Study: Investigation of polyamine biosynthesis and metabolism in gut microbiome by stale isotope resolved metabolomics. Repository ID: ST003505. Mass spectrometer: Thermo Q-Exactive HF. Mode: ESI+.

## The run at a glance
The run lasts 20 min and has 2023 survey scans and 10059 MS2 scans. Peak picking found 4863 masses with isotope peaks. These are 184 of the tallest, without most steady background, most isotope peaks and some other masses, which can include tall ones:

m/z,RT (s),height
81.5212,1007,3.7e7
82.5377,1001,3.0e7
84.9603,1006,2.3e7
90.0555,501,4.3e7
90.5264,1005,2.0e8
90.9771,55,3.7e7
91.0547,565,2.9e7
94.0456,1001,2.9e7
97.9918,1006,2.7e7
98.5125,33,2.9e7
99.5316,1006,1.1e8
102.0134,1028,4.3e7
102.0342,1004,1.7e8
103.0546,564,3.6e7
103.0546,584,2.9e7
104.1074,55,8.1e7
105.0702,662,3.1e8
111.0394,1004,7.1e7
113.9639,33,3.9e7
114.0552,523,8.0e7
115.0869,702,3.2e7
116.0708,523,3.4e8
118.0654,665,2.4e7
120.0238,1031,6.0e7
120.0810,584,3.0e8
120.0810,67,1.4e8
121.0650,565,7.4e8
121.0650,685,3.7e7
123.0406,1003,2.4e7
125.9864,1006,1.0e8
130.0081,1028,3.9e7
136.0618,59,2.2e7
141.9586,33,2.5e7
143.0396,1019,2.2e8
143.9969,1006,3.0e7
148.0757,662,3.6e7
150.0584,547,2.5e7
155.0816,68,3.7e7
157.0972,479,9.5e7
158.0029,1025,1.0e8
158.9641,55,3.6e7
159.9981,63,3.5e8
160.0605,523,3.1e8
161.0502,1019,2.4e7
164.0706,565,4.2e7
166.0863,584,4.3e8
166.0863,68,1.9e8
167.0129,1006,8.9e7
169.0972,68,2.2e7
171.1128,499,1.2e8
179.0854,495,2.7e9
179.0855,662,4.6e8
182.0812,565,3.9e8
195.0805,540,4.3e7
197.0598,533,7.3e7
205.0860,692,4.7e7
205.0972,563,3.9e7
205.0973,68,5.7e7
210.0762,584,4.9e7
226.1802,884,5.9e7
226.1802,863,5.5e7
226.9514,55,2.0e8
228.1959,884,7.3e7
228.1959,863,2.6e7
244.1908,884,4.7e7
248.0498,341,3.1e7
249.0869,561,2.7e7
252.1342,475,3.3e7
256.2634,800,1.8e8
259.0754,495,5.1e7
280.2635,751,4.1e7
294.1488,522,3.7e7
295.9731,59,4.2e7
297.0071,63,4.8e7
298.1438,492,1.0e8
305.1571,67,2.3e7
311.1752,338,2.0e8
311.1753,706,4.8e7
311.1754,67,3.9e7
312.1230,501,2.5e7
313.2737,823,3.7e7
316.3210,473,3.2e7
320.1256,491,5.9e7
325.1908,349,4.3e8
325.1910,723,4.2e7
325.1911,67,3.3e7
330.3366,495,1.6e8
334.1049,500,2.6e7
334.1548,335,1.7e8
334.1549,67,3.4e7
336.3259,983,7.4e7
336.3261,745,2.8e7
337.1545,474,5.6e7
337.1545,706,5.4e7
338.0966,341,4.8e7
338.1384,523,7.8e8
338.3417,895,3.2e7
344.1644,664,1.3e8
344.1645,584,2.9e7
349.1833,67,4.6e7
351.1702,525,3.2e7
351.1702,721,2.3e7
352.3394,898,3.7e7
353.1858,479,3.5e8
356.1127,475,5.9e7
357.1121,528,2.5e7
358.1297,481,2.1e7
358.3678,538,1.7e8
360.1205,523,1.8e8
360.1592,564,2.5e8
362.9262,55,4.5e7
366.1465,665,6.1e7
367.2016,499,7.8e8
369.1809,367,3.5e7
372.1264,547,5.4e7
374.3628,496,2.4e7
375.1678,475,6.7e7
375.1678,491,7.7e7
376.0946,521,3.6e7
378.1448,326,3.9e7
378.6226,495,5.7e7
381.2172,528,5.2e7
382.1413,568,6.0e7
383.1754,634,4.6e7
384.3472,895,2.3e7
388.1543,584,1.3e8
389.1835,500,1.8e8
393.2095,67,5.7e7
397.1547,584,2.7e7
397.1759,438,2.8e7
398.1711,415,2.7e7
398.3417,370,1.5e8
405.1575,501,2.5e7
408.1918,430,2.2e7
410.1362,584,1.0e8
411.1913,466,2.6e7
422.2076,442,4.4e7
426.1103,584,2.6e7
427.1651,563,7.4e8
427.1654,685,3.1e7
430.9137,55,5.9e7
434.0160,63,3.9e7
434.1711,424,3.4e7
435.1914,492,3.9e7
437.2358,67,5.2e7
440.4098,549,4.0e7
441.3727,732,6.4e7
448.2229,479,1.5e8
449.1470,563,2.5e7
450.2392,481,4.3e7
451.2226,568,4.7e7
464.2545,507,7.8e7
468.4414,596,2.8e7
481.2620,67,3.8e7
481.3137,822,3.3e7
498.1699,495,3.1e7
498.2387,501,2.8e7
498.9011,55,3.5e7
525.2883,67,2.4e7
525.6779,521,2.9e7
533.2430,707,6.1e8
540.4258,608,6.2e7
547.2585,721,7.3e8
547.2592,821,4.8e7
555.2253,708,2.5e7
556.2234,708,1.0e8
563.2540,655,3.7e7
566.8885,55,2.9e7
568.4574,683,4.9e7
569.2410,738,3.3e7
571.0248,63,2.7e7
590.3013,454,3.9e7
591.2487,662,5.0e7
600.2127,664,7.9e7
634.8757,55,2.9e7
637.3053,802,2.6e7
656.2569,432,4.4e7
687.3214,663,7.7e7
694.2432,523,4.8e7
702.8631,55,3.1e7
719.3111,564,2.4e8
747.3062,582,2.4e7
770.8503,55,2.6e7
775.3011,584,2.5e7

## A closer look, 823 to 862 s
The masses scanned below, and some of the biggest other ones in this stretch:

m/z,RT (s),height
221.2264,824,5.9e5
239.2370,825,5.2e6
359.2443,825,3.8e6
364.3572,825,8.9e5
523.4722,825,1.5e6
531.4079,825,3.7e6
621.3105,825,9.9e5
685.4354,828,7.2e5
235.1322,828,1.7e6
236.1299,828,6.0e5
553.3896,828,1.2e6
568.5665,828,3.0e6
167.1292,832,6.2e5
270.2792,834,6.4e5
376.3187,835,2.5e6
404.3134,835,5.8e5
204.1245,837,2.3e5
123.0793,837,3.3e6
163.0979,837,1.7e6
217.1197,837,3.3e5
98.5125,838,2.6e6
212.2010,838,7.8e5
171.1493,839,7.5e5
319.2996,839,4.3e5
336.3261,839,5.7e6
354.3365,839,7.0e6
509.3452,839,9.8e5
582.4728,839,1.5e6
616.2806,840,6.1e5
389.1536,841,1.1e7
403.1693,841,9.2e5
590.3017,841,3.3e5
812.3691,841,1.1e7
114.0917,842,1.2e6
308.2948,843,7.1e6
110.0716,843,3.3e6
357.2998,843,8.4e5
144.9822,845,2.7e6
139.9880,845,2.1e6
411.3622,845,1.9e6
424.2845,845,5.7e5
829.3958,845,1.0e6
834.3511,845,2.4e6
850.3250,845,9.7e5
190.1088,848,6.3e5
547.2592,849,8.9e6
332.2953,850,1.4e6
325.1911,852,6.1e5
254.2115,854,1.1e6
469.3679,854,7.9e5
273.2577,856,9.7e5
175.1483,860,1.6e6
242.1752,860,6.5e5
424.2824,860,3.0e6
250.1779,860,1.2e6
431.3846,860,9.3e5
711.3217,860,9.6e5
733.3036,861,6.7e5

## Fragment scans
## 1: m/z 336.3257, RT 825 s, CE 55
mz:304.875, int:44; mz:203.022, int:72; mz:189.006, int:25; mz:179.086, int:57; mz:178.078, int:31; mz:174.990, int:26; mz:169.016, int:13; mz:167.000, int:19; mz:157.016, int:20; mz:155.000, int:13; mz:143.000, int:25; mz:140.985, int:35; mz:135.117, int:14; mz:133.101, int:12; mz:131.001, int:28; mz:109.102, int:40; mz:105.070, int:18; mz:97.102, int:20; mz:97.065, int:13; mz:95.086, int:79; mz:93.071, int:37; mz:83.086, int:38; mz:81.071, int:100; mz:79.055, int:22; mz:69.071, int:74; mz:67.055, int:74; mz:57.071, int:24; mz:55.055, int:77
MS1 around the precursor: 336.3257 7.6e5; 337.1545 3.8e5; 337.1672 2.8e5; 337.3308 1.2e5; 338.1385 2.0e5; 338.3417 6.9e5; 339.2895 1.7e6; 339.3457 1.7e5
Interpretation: Tentative composition C22H42NO+. Another ion of the same compound would help confirm this.
Fragment ions: 135.117 C10H15+ | 133.101 C10H13+ | 109.102 C8H13+ | 105.070 C8H9+ | 97.102 C7H13+ | 97.065 C6H9O+ | 95.086 C7H11+ | 93.071 C7H9+ | 83.086 C6H11+ | 81.071 C6H9+ | 79.055 C6H7+ | 69.071 C5H9+ | 67.055 C5H7+ | 57.071 C4H9+ | 55.055 C4H7+

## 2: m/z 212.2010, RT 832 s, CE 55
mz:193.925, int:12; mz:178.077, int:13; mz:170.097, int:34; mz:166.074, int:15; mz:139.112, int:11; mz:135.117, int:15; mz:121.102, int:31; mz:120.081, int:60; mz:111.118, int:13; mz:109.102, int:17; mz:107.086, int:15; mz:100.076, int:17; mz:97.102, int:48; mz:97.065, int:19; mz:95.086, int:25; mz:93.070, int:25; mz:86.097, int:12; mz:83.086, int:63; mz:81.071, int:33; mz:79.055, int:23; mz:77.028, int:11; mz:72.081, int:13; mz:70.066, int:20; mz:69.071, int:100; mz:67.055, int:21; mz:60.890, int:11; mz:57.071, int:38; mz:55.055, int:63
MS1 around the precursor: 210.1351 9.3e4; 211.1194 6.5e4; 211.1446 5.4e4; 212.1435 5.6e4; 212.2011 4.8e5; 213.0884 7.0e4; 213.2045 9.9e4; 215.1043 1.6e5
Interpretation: The ion is C13H26NO+.
Fragment ions: 139.112 C9H15O+ (loss of C4H11N) | 135.117 C10H15+ | 111.118 C8H15+ | 109.102 C8H13+ | 107.086 C8H11+ | 100.076 C5H10NO+ | 97.102 C7H13+ | 97.065 C6H9O+ | 95.086 C7H11+ | 93.070 C7H9+ | 86.097 C5H12N+ | 83.086 C6H11+ | 81.071 C6H9+ | 79.055 C6H7+ | 72.081 C4H10N+ | 70.066 C4H8N+ | 69.071 C5H9+ | 67.055 C5H7+ | 57.071 C4H9+ | 55.055 C4H7+

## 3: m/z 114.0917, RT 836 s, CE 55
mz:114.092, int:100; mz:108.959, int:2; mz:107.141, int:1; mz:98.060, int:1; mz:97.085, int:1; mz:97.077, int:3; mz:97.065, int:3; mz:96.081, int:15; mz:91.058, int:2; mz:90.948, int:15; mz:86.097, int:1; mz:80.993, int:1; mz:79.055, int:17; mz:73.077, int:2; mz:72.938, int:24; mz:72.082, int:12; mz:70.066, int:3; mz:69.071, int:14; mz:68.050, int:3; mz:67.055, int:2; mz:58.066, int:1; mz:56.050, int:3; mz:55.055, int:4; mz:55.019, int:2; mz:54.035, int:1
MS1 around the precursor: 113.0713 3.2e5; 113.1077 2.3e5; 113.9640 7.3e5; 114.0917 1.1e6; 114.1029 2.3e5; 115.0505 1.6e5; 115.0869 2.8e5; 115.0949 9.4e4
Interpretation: Ion C6H12NO+, likely [M+H]+ of C6H11NO; structure open. The spectrum may be mixed.
Chance of each structure: Caprolactam, OC1=NCCCCC1 as [M+H]+: 12% | Aminocaproic acid, NCCCCCC(=O)O as [M+H-H2O]+: 4% | Leucine, CC(C)CC(N)C(=O)O as [M+H-H2O]+: 4% | 3-iminohexan-2-one, CCCC(=N)C(C)=O as [M+H]+: 3% | other: 77%
Fragment ions: 114.092 C6H12NO+ precursor | 98.060 C5H8NO+ (loss of CH4) | 97.065 C6H9O+ (loss of NH3) | 96.081 C6H10N+ (loss of H2O) | 86.097 C5H12N+ (loss of CO) | 79.055 C6H7+ (loss of H2O + NH3) | 72.082 C4H10N+ (loss of C2H2O) | 70.066 C4H8N+ (loss of C2H4O) | 69.071 C5H9+ (loss of CH3NO) | 68.050 C4H6N+ (loss of C2H6O) | 67.055 C5H7+ (loss of CH5NO) | 58.066 C3H8N+ (loss of C3H4O) | 56.050 C3H6N+ (loss of C3H6O) | 55.055 C4H7+ (loss of C2H5NO) | 55.019 C3H3O+ (loss of C3H9N) | 54.035 C3H4N+ (loss of C3H8O)

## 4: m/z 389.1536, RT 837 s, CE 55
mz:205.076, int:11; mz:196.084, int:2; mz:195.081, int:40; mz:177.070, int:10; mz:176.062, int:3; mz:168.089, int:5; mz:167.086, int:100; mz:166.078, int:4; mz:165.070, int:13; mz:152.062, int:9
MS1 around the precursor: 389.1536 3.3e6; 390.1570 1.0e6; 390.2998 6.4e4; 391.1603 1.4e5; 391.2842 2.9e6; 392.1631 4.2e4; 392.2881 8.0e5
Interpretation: Candidate ion formulas, none certain: C20H25N2O4S+ 0.31. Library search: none.

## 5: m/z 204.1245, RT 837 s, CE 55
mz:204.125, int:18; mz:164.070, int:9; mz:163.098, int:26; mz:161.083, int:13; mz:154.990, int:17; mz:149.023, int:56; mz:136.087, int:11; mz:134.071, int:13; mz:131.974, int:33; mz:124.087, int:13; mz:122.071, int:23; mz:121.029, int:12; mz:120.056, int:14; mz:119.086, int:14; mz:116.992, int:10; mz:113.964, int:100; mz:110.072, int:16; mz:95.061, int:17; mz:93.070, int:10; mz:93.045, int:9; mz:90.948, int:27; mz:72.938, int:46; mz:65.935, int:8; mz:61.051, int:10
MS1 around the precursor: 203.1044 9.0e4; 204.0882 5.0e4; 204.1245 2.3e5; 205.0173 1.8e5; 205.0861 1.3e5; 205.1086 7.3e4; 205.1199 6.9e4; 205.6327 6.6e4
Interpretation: The ion is C10H14N5+. Another ion of the same compound would help confirm this. Some main peaks are unassigned, so the spectrum may be mixed.

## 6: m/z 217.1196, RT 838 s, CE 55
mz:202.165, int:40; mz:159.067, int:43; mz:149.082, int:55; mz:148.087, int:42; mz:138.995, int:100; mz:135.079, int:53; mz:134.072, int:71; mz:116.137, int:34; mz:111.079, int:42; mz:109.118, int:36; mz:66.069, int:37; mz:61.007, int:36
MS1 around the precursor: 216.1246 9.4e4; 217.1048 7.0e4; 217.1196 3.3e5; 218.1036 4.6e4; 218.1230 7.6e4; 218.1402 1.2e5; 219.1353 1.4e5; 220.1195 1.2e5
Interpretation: The ion is C10H13N6+. Another ion of the same compound would help confirm this.
Fragment ions: 159.067 C8H7N4+ (loss of C2H6N2) | 149.082 C7H9N4+ (loss of C3H4N2) | 148.087 C8H10N3+ (loss of C2H3N3) | 135.079 C7H9N3+• | 134.072 C7H8N3+ (loss of C3H5N3)

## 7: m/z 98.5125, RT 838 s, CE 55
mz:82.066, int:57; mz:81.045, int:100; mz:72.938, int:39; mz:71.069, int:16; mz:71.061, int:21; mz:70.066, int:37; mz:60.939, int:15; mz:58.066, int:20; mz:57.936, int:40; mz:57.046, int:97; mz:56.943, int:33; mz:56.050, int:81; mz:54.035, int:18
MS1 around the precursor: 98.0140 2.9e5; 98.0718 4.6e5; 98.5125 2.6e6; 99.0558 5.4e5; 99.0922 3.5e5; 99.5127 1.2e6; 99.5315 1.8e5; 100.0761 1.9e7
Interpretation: No confident formula. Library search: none.

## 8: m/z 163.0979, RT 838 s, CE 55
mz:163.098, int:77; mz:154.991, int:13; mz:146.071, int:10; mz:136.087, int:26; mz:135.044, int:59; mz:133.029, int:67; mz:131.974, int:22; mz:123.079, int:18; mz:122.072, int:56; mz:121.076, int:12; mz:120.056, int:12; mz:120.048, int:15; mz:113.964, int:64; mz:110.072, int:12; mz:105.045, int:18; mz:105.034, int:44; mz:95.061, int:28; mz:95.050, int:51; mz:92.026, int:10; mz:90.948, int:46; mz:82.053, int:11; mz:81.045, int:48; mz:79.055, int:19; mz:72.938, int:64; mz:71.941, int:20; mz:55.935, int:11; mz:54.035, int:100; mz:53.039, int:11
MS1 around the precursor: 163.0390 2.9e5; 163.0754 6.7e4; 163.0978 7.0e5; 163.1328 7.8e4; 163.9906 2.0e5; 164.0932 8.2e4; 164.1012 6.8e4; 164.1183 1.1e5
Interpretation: The ion is C8H11N4+.

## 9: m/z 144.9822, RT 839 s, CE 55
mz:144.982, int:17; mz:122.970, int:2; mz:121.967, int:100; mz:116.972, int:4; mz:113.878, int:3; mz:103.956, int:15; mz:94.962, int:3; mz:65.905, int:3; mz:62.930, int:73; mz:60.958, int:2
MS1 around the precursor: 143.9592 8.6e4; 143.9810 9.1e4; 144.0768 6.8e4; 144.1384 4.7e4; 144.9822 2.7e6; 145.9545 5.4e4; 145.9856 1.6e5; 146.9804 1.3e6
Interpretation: Reads as inorganic or metal-containing ion.

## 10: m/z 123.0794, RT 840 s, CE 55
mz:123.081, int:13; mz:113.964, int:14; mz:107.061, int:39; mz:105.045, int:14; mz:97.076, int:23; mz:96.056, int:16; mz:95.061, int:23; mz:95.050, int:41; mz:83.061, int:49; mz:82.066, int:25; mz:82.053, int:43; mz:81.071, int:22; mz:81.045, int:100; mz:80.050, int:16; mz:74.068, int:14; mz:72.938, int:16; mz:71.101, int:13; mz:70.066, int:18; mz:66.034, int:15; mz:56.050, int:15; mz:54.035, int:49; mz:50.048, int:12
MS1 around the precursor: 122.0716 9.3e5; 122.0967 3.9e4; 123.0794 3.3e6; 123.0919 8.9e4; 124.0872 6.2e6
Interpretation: Fragments with one fitting formula: 107.061 C6H7N2+, 96.056 C4H6N3+, 95.061 C5H7N2+, 95.050 C6H7O+, 83.061 C4H7N2+, 82.066 C5H8N+, 81.071 C6H9+, 81.045 C4H5N2+, 80.050 C5H6N+, 66.034 C4H4N+. No confident formula. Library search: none.

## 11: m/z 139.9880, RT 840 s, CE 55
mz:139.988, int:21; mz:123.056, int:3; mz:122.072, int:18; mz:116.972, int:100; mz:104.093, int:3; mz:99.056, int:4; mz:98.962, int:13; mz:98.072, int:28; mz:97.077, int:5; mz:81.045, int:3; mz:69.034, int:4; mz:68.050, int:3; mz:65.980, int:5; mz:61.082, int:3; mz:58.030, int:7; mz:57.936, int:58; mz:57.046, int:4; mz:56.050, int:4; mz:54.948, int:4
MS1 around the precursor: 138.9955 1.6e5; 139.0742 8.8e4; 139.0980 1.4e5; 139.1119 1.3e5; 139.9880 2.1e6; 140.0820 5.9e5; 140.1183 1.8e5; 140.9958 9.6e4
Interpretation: Reads as inorganic or metal-containing ion. A better scan would help confirm this.

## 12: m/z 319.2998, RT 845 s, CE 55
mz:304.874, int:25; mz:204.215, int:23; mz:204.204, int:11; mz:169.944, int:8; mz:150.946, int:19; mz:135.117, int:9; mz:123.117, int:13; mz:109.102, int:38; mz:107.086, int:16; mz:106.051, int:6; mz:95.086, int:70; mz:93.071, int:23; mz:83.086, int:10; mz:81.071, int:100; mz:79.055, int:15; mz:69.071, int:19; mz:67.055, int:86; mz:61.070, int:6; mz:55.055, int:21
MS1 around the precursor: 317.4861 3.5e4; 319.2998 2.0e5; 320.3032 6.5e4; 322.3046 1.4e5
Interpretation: Tentative composition C22H39O+.
Fragment ions: 135.117 C10H15+ | 123.117 C9H15+ | 109.102 C8H13+ | 107.086 C8H11+ | 95.086 C7H11+ | 93.071 C7H9+ | 83.086 C6H11+ | 81.071 C6H9+ | 79.055 C6H7+ | 69.071 C5H9+ | 67.055 C5H7+ | 55.055 C4H7+

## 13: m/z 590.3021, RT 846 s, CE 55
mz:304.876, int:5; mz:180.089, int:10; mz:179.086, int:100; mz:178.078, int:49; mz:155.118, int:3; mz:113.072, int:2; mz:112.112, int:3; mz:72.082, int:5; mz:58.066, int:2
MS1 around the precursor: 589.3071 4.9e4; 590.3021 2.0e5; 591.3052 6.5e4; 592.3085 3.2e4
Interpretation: Tentative composition C37H40N3O4+.
Chance of each structure for C37H39N3O4 [M+H]+: CN(CCCNC(=O)OCC1c2ccccc2-c2ccccc21)CCCNC(=O)OCC1c2ccccc2-c2ccccc21 (in silico): 9% | O=C(NCCCCNCCCNC(=O)OCC1c2ccccc2-c2ccccc21)OCC1c2ccccc2-c2ccccc21 (in silico): 5% | NCCCNCCCCN(C(=O)OCC1c2ccccc2-c2ccccc21)C(=O)OCC1c2ccccc2-c2ccccc21: 3% | other: 83%
Fragment ions: 179.086 C14H11+ | 178.078 C14H10+• | 72.082 C4H10N+

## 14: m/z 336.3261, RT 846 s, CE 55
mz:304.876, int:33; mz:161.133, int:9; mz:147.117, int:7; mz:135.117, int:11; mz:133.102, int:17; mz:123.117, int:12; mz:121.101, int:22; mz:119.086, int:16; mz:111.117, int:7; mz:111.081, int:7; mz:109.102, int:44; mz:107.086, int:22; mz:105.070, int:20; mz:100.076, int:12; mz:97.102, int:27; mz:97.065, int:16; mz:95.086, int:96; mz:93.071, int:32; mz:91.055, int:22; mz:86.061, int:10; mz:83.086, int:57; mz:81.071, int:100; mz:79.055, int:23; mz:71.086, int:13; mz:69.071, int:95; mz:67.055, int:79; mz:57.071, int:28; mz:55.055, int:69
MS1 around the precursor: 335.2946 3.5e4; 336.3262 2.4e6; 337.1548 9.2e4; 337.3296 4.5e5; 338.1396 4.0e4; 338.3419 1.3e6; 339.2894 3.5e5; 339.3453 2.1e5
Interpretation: A weak lead: FA 22:2 amide, C22H41NO, [M+H]+.
Fragment ions: 161.133 C12H17+ | 147.117 C11H15+ | 135.117 C10H15+ | 133.102 C10H13+ | 123.117 C9H15+ | 121.101 C9H13+ | 119.086 C9H11+ | 111.117 C8H15+ | 111.081 C7H11O+ | 109.102 C8H13+ | 107.086 C8H11+ | 105.070 C8H9+ | 100.076 C5H10NO+ | 97.102 C7H13+ | 97.065 C6H9O+ | 95.086 C7H11+ | 93.071 C7H9+ | 91.055 C7H7+ | 86.061 C4H8NO+ | 83.086 C6H11+ | 81.071 C6H9+ | 79.055 C6H7+ | 71.086 C5H11+ | 69.071 C5H9+ | 67.055 C5H7+ | 57.071 C4H9+ | 55.055 C4H7+

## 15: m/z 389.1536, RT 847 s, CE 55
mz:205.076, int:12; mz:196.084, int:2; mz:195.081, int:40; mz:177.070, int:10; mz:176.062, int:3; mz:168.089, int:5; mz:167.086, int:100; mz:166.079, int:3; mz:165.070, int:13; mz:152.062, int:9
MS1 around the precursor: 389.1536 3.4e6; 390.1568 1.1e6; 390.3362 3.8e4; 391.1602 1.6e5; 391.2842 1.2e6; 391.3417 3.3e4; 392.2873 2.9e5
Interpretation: Level 4: C28H21O2+.
Fragment ions: 195.081 C14H11O+ | 177.070 C14H9+ | 167.086 C13H11+ | 165.070 C13H9+

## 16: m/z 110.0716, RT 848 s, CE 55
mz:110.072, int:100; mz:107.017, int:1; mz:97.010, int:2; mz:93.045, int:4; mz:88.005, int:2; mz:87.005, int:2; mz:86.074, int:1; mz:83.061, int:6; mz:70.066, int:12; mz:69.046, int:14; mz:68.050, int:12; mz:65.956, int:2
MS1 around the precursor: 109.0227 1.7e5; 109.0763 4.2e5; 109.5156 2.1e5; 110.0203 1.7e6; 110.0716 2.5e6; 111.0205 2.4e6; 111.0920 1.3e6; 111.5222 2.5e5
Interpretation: The ion is C5H8N3+.
Fragment ions: 110.072 C5H8N3+ precursor | 93.045 C5H5N2+ (loss of NH3) | 83.061 C4H7N2+ (loss of HCN) | 70.066 C4H8N+ (loss of CN2) | 69.046 C3H5N2+ (loss of C2H3N) | 68.050 C4H6N+ (loss of CH2N2)

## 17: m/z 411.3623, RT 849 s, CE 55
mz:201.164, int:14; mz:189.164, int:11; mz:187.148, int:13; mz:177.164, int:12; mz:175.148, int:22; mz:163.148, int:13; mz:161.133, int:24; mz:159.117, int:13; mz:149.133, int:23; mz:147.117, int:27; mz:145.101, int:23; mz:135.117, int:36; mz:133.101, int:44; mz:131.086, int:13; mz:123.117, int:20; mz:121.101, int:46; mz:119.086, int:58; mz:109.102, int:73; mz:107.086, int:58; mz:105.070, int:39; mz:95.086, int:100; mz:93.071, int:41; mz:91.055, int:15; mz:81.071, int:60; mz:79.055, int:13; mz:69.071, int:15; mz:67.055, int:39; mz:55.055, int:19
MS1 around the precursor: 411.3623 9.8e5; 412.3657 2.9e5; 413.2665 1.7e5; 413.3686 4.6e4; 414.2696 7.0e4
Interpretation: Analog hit: Protopanaxadiol | CC(C)=CCCC(C)(O)C1CCC2(C)C1C(O)CC1C3(C)CCC(O)C(C)(C)C3CCC12C | [M+H-2H2O]+ | delta -14.0157 | -CH2. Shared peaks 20, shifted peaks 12. That gives C29H47O+. The scaffold is a hypothesis.
Fragment ions: 201.164 C15H21+ | 189.164 C14H21+ | 187.148 C14H19+ | 177.164 C13H21+ | 175.148 C13H19+ | 163.148 C12H19+ | 161.133 C12H17+ | 159.117 C12H15+ | 149.133 C11H17+ | 147.117 C11H15+ | 145.101 C11H13+ | 135.117 C10H15+ | 133.101 C10H13+ | 131.086 C10H11+ | 123.117 C9H15+ | 121.101 C9H13+ | 119.086 C9H11+ | 109.102 C8H13+ | 107.086 C8H11+ | 105.070 C8H9+ | 95.086 C7H11+ | 93.071 C7H9+ | 91.055 C7H7+ | 81.071 C6H9+ | 79.055 C6H7+ | 69.071 C5H9+ | 67.055 C5H7+ | 55.055 C4H7+

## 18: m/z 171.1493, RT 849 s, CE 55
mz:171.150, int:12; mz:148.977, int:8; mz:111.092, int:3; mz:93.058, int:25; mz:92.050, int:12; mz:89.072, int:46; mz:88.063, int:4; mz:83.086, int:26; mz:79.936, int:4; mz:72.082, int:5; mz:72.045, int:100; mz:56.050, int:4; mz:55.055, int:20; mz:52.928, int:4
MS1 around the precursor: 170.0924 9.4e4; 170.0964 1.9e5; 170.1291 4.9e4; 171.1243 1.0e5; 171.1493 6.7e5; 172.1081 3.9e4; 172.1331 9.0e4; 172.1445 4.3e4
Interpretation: Ion C9H19N2O+, likely [M+H]+ of C9H18N2O; structure open.
Chance of each structure for C9H18N2O [M+H]+: 3-Cyclohexyl-1,1-dimethylurea, CN(C)C(=O)NC1CCCCC1: 17% | other: 83%
Fragment ions: 171.150 C9H19N2O+ precursor | 93.058 C6H7N+• | 92.050 C6H6N+ | 89.072 C3H9N2O+ (loss of C6H10) | 83.086 C6H11+ (loss of C3H8N2O) | 72.082 C4H10N+ (loss of C5H9NO) | 72.045 C3H6NO+ (loss of C6H13N) | 55.055 C4H7+

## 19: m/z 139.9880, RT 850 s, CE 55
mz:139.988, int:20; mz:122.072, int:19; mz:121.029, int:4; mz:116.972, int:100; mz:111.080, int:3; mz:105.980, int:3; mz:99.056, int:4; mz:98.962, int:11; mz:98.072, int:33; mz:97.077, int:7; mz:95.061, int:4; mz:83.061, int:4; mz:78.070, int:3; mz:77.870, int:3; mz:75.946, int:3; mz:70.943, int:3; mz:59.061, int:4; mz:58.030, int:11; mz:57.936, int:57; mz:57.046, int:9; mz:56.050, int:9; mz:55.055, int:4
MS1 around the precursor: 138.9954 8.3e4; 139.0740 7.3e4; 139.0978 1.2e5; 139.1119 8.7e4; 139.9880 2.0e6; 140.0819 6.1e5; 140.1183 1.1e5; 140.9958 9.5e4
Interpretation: Likely nickel adduct ion: NiC4H6N2+.

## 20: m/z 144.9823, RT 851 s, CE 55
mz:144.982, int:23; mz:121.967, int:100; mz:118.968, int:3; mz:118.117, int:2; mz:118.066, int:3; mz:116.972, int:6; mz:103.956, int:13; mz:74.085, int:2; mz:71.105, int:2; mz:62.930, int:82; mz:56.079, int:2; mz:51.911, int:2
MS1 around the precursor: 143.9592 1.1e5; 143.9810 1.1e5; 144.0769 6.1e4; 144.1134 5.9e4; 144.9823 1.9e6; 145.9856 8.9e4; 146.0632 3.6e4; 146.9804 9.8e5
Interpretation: Reads as inorganic or metal-containing ion.

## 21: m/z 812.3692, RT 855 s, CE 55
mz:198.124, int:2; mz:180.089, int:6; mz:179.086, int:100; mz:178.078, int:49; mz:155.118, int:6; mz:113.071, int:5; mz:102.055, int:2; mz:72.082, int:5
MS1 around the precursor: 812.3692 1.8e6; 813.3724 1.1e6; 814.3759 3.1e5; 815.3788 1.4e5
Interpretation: Fragments with one fitting formula: 155.118 C8H15N2O+, 72.082 C4H10N+. No confident formula. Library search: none.

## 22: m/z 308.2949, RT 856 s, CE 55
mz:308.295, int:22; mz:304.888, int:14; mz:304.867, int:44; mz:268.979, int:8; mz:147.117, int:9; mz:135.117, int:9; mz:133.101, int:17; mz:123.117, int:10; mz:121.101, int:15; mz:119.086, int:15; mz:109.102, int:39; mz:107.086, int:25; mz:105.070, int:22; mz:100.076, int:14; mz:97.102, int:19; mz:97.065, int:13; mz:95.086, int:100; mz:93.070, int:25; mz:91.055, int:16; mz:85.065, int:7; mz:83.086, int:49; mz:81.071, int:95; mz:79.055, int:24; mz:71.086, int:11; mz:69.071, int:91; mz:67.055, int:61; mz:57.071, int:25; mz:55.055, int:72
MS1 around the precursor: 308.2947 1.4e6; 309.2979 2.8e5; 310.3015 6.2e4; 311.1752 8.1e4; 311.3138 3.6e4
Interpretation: A weak lead: FA 20:2 amide, C20H37NO, [M+H]+.
Fragment ions: 308.295 C20H38NO+ precursor | 147.117 C11H15+ | 135.117 C10H15+ | 133.101 C10H13+ | 123.117 C9H15+ | 121.101 C9H13+ | 119.086 C9H11+ | 109.102 C8H13+ | 107.086 C8H11+ | 105.070 C8H9+ | 100.076 C5H10NO+ | 97.102 C7H13+ | 97.065 C6H9O+ | 95.086 C7H11+ | 93.070 C7H9+ | 91.055 C7H7+ | 85.065 C5H9O+ | 83.086 C6H11+ | 81.071 C6H9+ | 79.055 C6H7+ | 71.086 C5H11+ | 69.071 C5H9+ | 67.055 C5H7+ | 57.071 C4H9+ | 55.055 C4H7+

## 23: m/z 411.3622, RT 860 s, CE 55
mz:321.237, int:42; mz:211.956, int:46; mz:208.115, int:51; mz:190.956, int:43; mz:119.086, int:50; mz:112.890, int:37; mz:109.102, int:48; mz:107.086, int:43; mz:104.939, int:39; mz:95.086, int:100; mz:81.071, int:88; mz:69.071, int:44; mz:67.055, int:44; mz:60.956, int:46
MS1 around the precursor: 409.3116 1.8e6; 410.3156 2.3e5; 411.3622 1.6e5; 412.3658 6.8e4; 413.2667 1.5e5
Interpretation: Tentative composition C29H47O+.
Fragment ions: 119.086 C9H11+ | 109.102 C8H13+ | 107.086 C8H11+ | 95.086 C7H11+ | 81.071 C6H9+ | 69.071 C5H9+ | 67.055 C5H7+

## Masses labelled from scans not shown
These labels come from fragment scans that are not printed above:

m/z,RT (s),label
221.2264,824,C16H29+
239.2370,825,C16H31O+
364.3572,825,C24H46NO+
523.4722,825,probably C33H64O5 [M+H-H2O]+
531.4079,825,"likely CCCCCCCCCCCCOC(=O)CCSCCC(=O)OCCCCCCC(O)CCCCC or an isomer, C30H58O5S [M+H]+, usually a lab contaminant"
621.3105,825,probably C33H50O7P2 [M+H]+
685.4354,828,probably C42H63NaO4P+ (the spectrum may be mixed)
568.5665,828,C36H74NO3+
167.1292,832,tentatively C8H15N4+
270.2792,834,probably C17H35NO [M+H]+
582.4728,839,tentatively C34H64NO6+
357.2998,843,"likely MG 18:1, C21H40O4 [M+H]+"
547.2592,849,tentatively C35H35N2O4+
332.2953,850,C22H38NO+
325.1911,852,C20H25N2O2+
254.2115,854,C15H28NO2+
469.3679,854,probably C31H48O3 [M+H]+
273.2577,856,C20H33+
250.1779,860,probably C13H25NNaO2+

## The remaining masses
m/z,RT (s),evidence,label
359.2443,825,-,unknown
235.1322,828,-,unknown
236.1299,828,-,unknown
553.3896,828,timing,"probably [M+Na]+ of the molecule that gives 531.4079 (likely CCCCCCCCCCCCOC(=O)CCSCCC(=O)OCCCCCCC(O)CCCCC or an isomer), usually a lab contaminant"
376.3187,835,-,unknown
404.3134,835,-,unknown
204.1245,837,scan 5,probably C10H14N5+ (the spectrum may be mixed)
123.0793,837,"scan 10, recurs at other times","unknown (perhaps background, or a peak's tail)"
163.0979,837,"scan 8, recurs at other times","probably C8H11N4+ (perhaps background, or a peak's tail)"
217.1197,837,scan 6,probably C10H13N6+
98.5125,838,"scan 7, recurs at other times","unknown (perhaps background, or a peak's tail)"
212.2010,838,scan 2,C13H26NO+
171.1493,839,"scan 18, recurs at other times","probably C9H18N2O [M+H]+ (perhaps background, or a peak's tail)"
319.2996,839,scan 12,tentatively C22H39O+
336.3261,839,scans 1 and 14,"tentatively FA 22:2 amide, C22H41NO [M+H]+, usually a lab contaminant"
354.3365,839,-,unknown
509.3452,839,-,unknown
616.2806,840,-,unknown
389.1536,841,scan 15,C28H21O2+
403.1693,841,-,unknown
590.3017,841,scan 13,tentatively C37H40N3O4+
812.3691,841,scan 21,unknown
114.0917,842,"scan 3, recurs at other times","probably C6H11NO [M+H]+ (the spectrum may be mixed) (perhaps background, or a peak's tail)"
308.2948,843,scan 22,"tentatively FA 20:2 amide, C20H37NO [M+H]+"
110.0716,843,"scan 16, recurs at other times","C5H8N3+ (perhaps background, or a peak's tail)"
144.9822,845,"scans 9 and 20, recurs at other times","probably an inorganic or metal-containing ion (perhaps background, or a peak's tail)"
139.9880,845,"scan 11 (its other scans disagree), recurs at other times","probably an inorganic or metal-containing ion (perhaps background, or a peak's tail)"
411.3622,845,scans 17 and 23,C29H47O+
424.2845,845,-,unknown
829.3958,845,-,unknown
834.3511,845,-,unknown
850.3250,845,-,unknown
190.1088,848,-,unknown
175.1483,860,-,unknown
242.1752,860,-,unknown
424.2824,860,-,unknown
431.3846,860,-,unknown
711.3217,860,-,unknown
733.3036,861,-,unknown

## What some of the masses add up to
- At 825 s, 2 masses probably come from one molecule, likely CCCCCCCCCCCCOC(=O)CCSCCC(=O)OCCCCCCC(O)CCCCC or an isomer (C30H58O5S), usually a lab contaminant: 531.4079 [M+H]+ and 553.3896 [M+Na]+.